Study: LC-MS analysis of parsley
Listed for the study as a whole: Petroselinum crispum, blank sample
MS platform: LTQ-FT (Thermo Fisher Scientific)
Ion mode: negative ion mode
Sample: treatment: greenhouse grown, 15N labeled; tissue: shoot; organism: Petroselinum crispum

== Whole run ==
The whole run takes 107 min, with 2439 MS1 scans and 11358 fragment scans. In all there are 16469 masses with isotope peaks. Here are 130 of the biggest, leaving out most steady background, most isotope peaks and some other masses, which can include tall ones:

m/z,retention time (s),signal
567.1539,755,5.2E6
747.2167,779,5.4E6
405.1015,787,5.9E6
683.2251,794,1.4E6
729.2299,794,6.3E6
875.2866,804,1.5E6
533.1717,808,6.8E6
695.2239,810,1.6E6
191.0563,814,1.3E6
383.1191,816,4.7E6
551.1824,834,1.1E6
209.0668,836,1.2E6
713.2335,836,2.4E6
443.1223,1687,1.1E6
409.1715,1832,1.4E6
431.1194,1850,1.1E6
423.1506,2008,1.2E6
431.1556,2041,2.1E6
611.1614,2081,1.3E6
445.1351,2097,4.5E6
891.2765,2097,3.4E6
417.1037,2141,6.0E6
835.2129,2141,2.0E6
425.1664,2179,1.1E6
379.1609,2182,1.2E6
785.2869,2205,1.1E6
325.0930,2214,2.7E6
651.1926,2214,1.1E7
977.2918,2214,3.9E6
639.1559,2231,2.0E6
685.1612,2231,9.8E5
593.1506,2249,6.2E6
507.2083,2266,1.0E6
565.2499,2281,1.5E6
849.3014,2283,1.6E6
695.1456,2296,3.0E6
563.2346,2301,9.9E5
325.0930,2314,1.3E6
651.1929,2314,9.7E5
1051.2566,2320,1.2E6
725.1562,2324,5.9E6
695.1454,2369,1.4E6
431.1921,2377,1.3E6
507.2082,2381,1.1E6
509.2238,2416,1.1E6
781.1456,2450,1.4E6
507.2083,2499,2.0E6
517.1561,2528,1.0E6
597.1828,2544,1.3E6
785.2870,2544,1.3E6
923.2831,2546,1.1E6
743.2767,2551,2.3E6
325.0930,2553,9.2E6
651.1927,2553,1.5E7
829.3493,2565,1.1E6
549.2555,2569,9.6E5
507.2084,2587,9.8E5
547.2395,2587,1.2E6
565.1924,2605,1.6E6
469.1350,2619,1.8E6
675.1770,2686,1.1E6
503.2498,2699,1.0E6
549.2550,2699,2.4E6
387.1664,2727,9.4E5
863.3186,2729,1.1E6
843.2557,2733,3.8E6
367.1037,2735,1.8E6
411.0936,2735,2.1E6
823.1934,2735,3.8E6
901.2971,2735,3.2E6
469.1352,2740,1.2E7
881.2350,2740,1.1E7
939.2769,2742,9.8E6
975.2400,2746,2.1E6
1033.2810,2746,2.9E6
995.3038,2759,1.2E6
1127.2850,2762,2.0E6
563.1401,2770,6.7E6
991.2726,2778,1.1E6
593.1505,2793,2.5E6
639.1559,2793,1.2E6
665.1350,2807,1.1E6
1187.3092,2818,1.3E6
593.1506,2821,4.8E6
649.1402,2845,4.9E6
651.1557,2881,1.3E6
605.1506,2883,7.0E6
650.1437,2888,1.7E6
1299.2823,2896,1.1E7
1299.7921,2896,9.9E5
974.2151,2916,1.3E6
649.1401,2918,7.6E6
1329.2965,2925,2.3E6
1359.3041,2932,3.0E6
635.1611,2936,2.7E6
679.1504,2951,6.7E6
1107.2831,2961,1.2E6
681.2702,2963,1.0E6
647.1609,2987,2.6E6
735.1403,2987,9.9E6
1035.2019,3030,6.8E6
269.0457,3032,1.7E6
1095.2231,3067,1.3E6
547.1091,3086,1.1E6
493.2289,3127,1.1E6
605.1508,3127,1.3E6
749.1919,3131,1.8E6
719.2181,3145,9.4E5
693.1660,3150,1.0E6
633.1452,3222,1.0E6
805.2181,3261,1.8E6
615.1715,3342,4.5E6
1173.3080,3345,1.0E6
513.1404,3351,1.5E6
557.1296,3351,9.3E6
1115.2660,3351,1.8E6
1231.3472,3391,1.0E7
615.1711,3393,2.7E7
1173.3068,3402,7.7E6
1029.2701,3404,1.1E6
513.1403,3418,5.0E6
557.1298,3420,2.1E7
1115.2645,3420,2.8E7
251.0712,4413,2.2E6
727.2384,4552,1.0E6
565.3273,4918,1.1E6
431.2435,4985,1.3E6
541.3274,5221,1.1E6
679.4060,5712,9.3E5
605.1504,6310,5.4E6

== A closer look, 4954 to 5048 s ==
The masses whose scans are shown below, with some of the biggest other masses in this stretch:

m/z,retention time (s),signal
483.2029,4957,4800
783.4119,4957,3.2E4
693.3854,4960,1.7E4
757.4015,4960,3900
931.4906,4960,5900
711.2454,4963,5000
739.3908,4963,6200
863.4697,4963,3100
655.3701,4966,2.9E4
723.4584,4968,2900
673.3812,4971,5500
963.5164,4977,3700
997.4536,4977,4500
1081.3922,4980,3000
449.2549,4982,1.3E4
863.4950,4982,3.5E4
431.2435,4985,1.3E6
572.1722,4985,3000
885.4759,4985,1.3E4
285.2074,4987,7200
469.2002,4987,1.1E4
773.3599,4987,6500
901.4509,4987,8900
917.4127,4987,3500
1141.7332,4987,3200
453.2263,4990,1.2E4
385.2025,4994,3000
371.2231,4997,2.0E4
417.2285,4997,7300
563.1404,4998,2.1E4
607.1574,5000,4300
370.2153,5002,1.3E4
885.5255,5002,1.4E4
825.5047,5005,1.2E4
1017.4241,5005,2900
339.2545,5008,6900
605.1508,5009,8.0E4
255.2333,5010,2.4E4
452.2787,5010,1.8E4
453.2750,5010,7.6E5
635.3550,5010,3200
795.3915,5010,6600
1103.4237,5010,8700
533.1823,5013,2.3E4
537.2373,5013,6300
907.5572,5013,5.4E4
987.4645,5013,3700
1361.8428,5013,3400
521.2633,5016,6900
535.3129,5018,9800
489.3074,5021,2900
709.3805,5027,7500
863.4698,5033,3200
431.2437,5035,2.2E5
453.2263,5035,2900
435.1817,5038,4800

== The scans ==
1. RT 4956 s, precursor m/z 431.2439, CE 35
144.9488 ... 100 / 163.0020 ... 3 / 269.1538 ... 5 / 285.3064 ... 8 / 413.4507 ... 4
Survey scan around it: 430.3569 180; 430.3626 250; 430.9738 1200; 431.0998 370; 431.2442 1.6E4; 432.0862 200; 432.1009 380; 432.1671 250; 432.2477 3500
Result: Tentative composition C25H35O6-. Some main peaks are unassigned, so the spectrum may be mixed.

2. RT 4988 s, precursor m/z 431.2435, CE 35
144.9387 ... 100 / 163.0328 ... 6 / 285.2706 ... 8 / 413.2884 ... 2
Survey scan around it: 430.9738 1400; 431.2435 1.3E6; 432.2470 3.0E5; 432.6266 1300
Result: Tentative composition C25H35O6-. This scan alone may not settle the call. Some main peaks are unassigned, so the spectrum may be mixed.

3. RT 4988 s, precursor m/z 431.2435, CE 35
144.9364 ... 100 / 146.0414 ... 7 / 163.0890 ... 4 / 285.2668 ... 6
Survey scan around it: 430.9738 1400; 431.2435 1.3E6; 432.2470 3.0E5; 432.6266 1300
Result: Tentative composition C25H35O6-. This scan alone may not settle the call. Some main peaks are unassigned, so the spectrum may be mixed.

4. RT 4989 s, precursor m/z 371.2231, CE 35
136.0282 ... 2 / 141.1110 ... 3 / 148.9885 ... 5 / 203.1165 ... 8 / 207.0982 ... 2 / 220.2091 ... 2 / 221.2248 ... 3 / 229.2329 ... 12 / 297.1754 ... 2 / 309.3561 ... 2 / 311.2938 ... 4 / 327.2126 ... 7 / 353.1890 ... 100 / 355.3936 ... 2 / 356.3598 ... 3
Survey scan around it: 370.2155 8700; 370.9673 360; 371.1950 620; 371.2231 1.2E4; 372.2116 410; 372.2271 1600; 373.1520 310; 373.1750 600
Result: Tentative composition C23H31O4-. This scan alone may not settle the call. Some main peaks are unassigned, so the spectrum may be mixed.

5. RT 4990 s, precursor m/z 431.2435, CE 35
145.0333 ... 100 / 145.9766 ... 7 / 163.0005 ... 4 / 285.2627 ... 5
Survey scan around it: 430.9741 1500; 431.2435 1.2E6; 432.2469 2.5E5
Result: Tentative composition C25H35O6-. Some main peaks are unassigned, so the spectrum may be mixed.

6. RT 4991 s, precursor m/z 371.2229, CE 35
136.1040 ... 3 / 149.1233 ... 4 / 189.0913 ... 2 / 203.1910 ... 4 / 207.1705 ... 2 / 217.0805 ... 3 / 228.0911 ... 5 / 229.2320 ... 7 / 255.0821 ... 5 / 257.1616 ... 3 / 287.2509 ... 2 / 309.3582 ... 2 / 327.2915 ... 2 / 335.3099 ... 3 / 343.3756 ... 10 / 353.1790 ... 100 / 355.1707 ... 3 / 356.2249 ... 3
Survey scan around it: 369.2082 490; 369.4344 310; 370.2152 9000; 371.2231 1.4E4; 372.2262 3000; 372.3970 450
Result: Tentative composition C23H31O4-. This scan alone may not settle the call. Some main peaks are unassigned, so the spectrum may be mixed.

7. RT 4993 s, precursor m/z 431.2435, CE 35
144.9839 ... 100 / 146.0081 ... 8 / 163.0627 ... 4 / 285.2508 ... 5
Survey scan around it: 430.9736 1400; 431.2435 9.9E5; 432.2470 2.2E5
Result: Tentative composition C25H35O6-. This scan alone may not settle the call. Some main peaks are unassigned, so the spectrum may be mixed.

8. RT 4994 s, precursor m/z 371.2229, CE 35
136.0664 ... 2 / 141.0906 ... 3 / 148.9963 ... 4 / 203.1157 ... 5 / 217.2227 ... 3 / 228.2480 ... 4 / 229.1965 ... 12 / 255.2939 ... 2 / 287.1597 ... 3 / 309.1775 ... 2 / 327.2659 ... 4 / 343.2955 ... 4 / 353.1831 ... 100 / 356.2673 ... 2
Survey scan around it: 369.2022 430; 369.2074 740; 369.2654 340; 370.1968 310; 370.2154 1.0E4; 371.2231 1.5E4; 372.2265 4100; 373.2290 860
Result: Tentative composition C23H31O4-. This scan alone may not settle the call. Some main peaks are unassigned, so the spectrum may be mixed.

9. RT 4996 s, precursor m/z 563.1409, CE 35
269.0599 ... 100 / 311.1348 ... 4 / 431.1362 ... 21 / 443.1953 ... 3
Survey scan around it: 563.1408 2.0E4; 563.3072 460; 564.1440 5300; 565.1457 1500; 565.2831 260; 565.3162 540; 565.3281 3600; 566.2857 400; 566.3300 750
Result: Tentatively Apiin, O=c1cc(-c2ccc(O)cc2)oc2cc(OC3OC(CO)C(O)C(O)C3OC3OCC(O)(CO)C3O)cc(O)c12 or a related isomer (C26H28O14, [M-H]-).
Peaks:
m/z 431.1362 C22H23O9-
Structure candidates for C26H28O14 [M-H]-, most likely first:
Apiin, O=c1cc(-c2ccc(O)cc2)oc2cc(OC3OC(CO)C(O)C(O)C3OC3OCC(O)(CO)C3O)cc(O)c12: 0.10
something else: 0.90

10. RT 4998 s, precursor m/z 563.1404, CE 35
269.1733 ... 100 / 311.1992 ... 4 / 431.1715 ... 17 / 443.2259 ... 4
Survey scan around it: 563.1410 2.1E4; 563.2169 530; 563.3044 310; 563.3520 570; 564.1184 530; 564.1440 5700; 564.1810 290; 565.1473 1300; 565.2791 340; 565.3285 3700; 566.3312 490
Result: Composition C26H27O14-; not identified further. This scan alone may not settle the call.

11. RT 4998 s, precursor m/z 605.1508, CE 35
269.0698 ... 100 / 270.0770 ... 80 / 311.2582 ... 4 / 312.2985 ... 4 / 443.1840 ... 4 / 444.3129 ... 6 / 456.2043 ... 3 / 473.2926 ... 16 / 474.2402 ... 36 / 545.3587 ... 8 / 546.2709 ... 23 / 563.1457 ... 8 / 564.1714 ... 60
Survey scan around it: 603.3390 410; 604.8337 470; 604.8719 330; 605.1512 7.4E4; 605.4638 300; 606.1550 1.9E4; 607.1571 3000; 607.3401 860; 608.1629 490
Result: Tentative composition C28H29O15-. This scan alone may not settle the call. Some main peaks are unassigned, so the spectrum may be mixed.

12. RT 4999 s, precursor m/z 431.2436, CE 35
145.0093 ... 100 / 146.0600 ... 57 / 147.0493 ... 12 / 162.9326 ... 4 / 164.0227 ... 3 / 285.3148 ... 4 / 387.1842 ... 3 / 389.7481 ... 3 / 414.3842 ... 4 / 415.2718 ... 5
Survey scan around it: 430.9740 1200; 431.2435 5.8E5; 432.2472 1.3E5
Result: Tentative composition C25H35O6-. This scan alone may not settle the call. Some main peaks are unassigned, so the spectrum may be mixed.

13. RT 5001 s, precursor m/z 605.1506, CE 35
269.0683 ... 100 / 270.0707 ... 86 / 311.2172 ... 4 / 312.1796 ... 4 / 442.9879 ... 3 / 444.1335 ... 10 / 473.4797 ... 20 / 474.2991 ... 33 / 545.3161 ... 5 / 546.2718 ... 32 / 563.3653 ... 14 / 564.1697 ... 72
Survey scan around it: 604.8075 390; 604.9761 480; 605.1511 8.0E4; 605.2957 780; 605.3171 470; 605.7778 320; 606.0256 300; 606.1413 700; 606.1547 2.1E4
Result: Tentative composition C28H29O15-. This scan alone may not settle the call.

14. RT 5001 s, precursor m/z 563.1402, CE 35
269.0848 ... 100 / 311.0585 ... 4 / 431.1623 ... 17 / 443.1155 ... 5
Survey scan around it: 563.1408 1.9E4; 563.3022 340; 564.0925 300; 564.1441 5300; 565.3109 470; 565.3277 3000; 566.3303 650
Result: Composition C26H27O14-; not identified further. This scan alone may not settle the call. Some main peaks are unassigned, so the spectrum may be mixed.

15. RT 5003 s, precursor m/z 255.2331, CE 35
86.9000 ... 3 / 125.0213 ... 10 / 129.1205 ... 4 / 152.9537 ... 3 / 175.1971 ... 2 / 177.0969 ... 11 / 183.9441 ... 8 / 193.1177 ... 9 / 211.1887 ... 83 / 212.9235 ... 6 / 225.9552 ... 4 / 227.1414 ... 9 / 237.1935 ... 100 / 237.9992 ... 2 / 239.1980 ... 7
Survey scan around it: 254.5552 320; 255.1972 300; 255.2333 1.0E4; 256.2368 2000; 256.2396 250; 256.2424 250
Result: Tentative composition C16H31O2-. Some main peaks are unassigned, so the spectrum may be mixed.

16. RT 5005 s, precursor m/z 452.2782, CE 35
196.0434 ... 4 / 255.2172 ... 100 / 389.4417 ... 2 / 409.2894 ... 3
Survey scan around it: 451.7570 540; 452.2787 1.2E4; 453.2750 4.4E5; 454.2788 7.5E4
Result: Tentative composition C21H43NO7P-. This scan alone may not settle the call.

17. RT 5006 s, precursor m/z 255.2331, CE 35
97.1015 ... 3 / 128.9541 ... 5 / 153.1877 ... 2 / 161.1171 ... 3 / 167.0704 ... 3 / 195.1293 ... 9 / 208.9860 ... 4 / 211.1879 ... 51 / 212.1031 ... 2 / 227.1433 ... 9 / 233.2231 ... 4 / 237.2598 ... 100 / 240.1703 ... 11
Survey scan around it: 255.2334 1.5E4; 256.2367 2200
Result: Tentative composition C16H31O2-. This scan alone may not settle the call. Some main peaks are unassigned, so the spectrum may be mixed.

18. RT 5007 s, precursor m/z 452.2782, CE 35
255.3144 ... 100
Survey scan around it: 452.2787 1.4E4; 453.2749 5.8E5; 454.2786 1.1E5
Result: Tentative composition C21H43NO7P-. This scan alone may not settle the call.

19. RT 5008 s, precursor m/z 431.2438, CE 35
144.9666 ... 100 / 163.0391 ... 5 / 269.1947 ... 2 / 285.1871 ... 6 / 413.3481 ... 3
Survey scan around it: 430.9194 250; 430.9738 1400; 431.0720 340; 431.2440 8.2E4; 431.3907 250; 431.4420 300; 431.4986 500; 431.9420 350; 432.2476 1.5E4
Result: Tentative composition C25H35O6-. This scan alone may not settle the call. Some main peaks are unassigned, so the spectrum may be mixed.

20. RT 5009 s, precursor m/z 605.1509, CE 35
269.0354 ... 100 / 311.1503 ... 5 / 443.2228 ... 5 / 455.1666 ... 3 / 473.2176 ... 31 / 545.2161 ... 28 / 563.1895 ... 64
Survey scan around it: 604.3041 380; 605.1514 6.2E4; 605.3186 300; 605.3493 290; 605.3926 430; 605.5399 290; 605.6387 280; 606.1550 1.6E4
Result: Composition C28H29O15-; not identified further. This scan alone may not settle the call. Some main peaks are unassigned, so the spectrum may be mixed.

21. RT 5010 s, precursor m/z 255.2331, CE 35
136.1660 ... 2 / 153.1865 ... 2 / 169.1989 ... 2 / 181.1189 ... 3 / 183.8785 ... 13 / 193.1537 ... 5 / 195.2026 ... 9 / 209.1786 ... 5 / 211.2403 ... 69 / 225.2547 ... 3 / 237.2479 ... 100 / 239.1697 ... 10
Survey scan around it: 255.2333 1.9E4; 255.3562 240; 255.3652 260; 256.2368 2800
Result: Tentative composition C16H31O2-. This scan alone may not settle the call. Some main peaks are unassigned, so the spectrum may be mixed.

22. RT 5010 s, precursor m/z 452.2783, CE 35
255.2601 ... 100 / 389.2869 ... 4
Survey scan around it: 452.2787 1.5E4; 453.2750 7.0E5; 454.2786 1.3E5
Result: Tentative composition C21H43NO7P-. This scan alone may not settle the call.

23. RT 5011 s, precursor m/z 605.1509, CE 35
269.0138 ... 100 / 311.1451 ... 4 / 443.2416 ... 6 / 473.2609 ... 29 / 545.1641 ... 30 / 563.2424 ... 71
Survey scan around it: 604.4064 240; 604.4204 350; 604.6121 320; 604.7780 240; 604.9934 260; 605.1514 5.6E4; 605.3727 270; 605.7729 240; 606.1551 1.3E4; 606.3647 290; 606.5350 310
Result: Tentative composition C28H29O15-. This scan alone may not settle the call.

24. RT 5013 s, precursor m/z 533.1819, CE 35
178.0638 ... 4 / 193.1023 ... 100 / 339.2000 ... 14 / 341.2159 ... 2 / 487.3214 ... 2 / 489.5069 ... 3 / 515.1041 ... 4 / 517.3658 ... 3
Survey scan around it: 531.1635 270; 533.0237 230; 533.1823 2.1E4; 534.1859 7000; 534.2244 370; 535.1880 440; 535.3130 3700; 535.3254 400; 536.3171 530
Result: Tentative formulas, best first: C22H33N2O11S-, score 0.15. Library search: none.

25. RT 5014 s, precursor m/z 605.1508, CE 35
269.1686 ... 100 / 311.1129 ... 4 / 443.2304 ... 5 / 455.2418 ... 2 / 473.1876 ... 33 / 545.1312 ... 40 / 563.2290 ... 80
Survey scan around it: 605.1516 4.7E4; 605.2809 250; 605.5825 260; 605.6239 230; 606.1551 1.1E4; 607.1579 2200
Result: Tentative composition C28H29O15-. This scan alone may not settle the call. Some main peaks are unassigned, so the spectrum may be mixed.

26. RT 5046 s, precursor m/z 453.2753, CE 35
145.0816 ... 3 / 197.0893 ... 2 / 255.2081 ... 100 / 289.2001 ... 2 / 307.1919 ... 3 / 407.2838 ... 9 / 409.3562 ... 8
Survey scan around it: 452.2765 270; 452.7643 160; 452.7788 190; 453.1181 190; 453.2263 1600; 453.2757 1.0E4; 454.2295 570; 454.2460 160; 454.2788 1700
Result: Tentative composition C27H37N2O4-.
Peaks:
m/z 255.2081 C14H27N2O2-

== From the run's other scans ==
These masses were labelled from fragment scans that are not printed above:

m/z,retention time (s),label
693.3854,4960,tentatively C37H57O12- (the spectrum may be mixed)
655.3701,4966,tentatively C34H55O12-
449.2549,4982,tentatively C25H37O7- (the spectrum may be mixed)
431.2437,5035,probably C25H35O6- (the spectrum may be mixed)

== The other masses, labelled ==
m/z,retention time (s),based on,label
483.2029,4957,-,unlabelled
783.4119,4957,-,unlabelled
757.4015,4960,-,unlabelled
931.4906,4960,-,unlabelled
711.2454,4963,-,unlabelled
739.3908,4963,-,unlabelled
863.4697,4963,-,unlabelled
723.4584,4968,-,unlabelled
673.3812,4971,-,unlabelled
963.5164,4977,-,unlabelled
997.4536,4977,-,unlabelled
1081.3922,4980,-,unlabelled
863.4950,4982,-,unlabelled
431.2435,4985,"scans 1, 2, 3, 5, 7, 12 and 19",tentatively C25H35O6- (the spectrum may be mixed)
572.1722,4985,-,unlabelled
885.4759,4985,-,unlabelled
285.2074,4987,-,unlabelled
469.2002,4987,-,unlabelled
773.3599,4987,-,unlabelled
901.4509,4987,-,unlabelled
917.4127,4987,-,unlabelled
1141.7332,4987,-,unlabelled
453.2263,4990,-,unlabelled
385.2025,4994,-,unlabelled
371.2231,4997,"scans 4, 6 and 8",tentatively C23H31O4- (the spectrum may be mixed)
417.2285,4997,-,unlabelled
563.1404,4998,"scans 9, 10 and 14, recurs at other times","tentatively Apiin or an isomer, C26H28O14 [M-H]- (perhaps background, or a peak's tail)"
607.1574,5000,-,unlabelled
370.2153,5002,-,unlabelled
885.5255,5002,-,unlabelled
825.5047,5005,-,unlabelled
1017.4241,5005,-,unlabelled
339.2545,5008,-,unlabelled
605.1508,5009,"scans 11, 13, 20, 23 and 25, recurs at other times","tentatively C28H29O15- (the spectrum may be mixed) (perhaps background, or a peak's tail)"
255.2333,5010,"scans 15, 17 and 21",tentatively C16H31O2- (the spectrum may be mixed)
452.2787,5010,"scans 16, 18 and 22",tentatively C21H43NO7P-
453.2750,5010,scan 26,"tentatively C27H37N2O4-, which with 521.2633 and 907.5572 fits [M-H]- of C27H38N2O4"
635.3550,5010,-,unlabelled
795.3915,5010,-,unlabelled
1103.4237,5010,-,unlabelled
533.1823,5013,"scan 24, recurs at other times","unlabelled (perhaps background, or a peak's tail)"
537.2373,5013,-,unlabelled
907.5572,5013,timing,probably [2M-H]- of the molecule that gives 453.2750 (tentatively C27H38N2O4)
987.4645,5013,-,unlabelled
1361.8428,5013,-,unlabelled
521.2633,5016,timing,probably [M-H+HCOONa]- of the molecule that gives 453.2750 (tentatively C27H38N2O4)
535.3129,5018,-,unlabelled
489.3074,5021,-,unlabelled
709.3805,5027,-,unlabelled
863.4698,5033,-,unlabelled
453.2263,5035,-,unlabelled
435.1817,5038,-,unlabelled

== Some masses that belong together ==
- At 5010 s, 3 masses probably come from one molecule, C27H38N2O4: 453.2750 [M-H]-, 521.2633 [M-H+HCOONa]- and 907.5572 [2M-H]-.